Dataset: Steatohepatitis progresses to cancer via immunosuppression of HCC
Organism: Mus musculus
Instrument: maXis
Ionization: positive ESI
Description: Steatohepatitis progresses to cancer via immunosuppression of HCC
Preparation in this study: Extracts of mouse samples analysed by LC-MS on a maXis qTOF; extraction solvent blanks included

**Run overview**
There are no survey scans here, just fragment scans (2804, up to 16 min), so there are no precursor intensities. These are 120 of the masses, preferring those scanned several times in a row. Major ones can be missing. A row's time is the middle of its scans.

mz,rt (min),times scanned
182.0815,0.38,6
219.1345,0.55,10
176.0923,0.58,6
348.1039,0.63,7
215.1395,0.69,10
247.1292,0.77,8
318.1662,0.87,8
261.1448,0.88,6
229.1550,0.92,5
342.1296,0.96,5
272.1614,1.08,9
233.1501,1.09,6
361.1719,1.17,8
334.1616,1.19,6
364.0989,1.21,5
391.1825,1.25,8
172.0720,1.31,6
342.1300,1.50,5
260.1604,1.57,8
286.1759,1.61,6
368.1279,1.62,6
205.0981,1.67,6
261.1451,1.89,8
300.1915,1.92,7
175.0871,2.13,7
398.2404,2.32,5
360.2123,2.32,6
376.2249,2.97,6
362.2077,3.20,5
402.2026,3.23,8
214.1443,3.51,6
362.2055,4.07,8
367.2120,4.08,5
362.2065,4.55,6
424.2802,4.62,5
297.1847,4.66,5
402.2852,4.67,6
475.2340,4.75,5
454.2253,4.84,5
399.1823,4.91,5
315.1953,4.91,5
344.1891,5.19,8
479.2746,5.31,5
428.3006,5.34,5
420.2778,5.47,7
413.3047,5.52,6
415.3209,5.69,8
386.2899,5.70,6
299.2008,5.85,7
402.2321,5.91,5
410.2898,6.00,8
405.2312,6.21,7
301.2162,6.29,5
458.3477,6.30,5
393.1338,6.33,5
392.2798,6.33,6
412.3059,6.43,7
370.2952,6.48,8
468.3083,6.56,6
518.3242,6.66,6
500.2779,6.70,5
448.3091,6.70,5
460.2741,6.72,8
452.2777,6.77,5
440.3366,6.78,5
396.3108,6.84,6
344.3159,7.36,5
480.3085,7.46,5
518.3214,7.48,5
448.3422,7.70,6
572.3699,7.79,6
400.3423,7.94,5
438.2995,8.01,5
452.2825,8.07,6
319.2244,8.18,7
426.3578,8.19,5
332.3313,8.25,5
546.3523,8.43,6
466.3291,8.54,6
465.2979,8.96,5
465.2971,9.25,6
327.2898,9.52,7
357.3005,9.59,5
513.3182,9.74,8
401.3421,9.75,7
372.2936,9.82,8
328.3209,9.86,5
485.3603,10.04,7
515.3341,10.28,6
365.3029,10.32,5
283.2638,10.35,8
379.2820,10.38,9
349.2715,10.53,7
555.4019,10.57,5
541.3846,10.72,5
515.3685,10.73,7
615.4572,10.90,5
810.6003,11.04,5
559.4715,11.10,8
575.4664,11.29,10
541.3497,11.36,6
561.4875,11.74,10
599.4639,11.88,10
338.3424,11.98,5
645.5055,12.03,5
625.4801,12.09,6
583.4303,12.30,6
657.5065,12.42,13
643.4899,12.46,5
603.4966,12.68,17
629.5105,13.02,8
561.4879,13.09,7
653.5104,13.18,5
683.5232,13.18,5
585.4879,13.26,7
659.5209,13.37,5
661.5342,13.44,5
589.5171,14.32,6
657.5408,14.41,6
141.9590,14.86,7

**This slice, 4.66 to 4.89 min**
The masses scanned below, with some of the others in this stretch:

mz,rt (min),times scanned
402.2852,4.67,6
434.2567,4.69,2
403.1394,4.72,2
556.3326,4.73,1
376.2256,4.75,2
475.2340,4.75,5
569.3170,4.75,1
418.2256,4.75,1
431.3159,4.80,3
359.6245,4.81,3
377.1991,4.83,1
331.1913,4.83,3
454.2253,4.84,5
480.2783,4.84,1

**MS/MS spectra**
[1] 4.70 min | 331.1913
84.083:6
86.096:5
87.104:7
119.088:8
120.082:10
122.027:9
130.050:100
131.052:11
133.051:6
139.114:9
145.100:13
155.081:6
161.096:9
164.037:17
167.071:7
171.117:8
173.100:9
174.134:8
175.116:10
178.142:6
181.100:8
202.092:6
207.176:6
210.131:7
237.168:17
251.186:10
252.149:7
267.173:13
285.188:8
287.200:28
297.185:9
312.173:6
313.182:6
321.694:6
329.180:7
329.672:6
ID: Low-mass fragments fit 171.117 C13H15+, 130.050 C5H8NO3+, 120.082 C8H10N+, 86.096 C5H12N+.

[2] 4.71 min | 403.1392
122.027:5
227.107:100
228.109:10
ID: Likely formula C21H22O8 ([M+H]+, ion C21H23O8+). A better scan would help confirm this.
Possible structures for C21H22O8 [M+H]+ (probability): COc1cc(C=Cc2ccccc2)cc(OC2OC(C(=O)O)C(O)C(O)C2O)c1 (in silico) 0.10; none of these 0.90
Assigned peaks: m/z 227.107 C15H15O2+

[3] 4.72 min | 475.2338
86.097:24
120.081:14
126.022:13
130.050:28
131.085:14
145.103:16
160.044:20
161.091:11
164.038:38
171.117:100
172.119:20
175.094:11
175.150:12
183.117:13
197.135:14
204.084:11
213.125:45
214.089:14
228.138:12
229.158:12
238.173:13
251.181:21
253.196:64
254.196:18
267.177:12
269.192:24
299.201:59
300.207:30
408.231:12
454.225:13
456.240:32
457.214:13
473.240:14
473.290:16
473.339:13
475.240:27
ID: Precursor loses C6H8O6 to 299.201. Low-mass fragments fit 171.117 C13H15+, 130.050 C5H8NO3+, 120.081 C8H10N+, 86.097 C5H12N+. Commonly read as 86.097 (leucine or isoleucine immonium), though other structures fit.

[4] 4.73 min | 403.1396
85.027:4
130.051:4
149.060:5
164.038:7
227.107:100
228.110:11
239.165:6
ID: Best ion formula, uncertain: C21H23O8+. A better scan would help confirm this.
Assigned peaks: m/z 149.060 C9H9O2+; m/z 227.107 C15H15O2+

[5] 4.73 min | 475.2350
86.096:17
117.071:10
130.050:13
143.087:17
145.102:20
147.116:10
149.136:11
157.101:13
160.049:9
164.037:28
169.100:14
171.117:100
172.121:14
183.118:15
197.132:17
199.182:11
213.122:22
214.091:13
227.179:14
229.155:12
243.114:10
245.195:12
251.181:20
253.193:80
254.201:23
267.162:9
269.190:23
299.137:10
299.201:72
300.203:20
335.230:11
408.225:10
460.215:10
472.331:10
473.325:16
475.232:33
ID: Low-mass fragments fit 171.117 C13H15+, 157.101 C12H13+, 130.050 C5H8NO3+.

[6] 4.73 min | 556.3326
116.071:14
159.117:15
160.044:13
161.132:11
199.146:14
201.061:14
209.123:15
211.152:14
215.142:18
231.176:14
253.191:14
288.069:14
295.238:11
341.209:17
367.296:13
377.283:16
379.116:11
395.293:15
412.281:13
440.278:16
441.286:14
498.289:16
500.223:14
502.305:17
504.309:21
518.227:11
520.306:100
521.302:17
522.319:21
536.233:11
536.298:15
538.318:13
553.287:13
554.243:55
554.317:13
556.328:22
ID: Best ion formula, uncertain: C29H50NO7S+. A better scan would help confirm this.

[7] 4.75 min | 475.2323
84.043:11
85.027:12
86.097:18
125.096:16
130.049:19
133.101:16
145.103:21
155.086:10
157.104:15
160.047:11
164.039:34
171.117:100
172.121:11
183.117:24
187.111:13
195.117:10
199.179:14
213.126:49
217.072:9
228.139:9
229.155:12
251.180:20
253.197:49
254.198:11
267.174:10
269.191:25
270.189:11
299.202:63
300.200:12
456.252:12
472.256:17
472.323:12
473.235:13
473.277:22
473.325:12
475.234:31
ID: Precursor loses C6H8O6 to 299.202. Low-mass fragments fit 171.117 C13H15+, 155.086 C12H11+, 133.101 C10H13+, 86.097 C5H12N+. Commonly read as 86.097 (leucine or isoleucine immonium), though other structures fit.

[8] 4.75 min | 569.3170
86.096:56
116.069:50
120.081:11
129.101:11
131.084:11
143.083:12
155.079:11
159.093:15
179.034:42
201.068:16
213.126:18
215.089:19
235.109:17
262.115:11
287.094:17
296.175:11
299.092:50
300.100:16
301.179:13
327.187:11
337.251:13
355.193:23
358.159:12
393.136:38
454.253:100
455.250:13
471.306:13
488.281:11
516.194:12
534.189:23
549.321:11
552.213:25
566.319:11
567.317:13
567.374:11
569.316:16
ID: Low-mass fragments fit 120.081 C8H10N+, 86.096 C5H12N+. Commonly read as 86.096 (leucine or isoleucine immonium), though other structures fit.

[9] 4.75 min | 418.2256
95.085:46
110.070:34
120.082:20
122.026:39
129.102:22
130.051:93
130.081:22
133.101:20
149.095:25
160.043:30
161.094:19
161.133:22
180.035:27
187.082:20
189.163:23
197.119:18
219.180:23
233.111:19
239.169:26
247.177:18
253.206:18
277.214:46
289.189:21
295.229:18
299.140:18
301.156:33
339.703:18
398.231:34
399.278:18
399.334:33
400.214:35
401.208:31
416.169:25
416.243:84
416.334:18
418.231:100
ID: Low-mass fragments fit 161.133 C12H17+, 133.101 C10H13+, 120.082 C8H10N+, 95.085 C7H11+. Commonly read as 120.082 (phenylalanine immonium), though other structures fit.

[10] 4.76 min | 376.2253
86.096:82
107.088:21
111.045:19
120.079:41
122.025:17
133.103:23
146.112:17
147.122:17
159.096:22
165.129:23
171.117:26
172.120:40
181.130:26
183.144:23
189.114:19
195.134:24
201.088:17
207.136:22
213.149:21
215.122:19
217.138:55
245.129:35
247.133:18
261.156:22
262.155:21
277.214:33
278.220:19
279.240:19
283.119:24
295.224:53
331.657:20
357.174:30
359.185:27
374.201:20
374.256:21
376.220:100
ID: Low-mass fragments fit 171.117 C13H15+, 86.096 C5H12N+. Commonly read as 86.096 (leucine or isoleucine immonium), though other structures fit.

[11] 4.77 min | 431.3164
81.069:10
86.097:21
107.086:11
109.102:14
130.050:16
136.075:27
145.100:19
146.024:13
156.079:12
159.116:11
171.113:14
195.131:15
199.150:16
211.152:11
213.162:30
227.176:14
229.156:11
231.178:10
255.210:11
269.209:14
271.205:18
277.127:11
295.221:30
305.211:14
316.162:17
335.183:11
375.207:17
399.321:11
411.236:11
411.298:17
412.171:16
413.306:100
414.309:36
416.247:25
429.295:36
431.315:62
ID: Precursor loses H2O to 413.306. Low-mass fragments fit 171.113 C8H15N2O2+, 130.050 C5H8NO3+, 109.102 C8H13+, 107.086 C8H11+, 86.097 C5H12N+, 81.069 C6H9+. Commonly read as 86.097 (leucine or isoleucine immonium), though other structures fit.

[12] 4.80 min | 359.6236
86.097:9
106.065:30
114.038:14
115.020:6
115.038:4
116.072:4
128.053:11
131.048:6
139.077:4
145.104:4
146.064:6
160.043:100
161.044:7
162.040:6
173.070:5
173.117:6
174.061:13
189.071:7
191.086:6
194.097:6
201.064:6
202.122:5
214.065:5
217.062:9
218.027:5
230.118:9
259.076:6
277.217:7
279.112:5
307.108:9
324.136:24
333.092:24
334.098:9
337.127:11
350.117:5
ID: Low-mass fragments fit 106.065 C7H8N+, 86.097 C5H12N+.

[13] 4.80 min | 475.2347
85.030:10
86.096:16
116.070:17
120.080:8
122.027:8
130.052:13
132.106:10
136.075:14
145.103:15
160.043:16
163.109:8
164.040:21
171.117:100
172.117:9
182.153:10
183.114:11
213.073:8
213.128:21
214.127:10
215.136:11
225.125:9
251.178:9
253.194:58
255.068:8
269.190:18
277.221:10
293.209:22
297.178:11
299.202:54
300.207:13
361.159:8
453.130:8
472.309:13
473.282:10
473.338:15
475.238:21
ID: Precursor loses C6H8O6 to 299.202. Low-mass fragments fit 171.117 C13H15+, 120.080 C8H10N+, 86.096 C5H12N+. Commonly read as 86.096 (leucine or isoleucine immonium), though other structures fit.

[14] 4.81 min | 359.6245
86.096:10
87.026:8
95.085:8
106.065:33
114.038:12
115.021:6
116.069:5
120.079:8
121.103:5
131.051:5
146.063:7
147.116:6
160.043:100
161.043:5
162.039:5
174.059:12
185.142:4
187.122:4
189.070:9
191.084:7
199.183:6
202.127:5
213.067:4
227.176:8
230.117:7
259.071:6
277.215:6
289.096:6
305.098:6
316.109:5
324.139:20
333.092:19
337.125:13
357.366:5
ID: Low-mass fragments fit 147.116 C11H15+, 106.065 C7H8N+, 95.085 C7H11+, 86.096 C5H12N+.

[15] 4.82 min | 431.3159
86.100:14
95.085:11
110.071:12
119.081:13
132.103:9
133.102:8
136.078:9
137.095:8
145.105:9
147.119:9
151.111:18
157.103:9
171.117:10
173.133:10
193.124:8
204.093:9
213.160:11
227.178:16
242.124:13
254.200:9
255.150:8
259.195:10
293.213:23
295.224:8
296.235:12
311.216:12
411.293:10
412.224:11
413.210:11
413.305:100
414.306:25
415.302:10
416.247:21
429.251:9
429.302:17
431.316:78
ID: Best ion formula, uncertain: C27H43O4+.

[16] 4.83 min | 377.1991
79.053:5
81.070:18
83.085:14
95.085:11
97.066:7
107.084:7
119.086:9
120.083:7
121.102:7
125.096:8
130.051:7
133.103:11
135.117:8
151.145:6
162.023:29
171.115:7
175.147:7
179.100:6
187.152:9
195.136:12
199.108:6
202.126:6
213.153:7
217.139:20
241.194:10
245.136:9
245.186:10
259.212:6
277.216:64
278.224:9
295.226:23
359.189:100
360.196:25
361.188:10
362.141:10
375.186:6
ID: Tentatively CNCC(O)c1ccc(Cl)c(C(=O)NCC23CC4CC(CC(C4)C2)C3)c1 (C21H29ClN2O2, [M+H]+). A better scan would help confirm this.
Possible structures for C21H29ClN2O2 [M+H]+ (probability): CNCC(O)c1ccc(Cl)c(C(=O)NCC23CC4CC(CC(C4)C2)C3)c1 0.63; none of these 0.37
Assigned peaks: m/z 81.070 C6H9+; m/z 83.085 C6H11+; m/z 95.085 C7H11+; m/z 97.066 C6H9O+; m/z 119.086 C9H11+; m/z 121.102 C9H13+; m/z 125.096 C8H13O+; m/z 135.117 C10H15+; m/z 162.023 C10H7Cl+•; m/z 277.216 C18H29O2+; m/z 359.189 C21H28ClN2O+; m/z 360.196 C21H29ClN2O+•

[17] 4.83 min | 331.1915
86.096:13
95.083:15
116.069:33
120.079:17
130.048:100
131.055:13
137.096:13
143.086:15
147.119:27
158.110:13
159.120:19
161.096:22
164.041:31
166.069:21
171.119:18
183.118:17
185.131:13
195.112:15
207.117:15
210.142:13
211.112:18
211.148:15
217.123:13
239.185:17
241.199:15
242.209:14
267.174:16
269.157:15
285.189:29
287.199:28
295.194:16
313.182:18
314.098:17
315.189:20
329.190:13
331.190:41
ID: Precursor loses H2O to 313.182. Low-mass fragments fit 143.086 C11H11+, 137.096 C9H13O+, 86.096 C5H12N+.

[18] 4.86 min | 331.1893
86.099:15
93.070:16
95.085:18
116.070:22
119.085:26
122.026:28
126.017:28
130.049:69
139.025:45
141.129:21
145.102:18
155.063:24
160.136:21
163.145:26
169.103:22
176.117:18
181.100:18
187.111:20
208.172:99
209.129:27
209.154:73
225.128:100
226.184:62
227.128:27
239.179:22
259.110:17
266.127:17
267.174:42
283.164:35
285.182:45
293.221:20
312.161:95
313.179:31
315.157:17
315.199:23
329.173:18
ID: Best ion formula, uncertain: C20H27O4+.

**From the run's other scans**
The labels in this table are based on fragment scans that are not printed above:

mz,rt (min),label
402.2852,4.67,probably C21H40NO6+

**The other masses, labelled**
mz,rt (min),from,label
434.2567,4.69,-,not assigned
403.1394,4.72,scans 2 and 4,probably C21H22O8 [M+H]+
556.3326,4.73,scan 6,tentatively C29H50NO7S+
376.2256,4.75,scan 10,not assigned
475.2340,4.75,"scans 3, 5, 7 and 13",not assigned
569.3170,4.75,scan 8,not assigned
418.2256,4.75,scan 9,not assigned
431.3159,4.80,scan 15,tentatively C27H43O4+
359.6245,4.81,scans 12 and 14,not assigned
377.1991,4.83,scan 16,"tentatively CNCC(O)c1ccc(Cl)c(C(=O)NCC23CC4CC(CC(C4)C2)C3)c1, C21H29ClN2O2 [M+H]+"
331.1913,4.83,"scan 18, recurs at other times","tentatively C20H27O4+ (perhaps background, or a peak's tail)"
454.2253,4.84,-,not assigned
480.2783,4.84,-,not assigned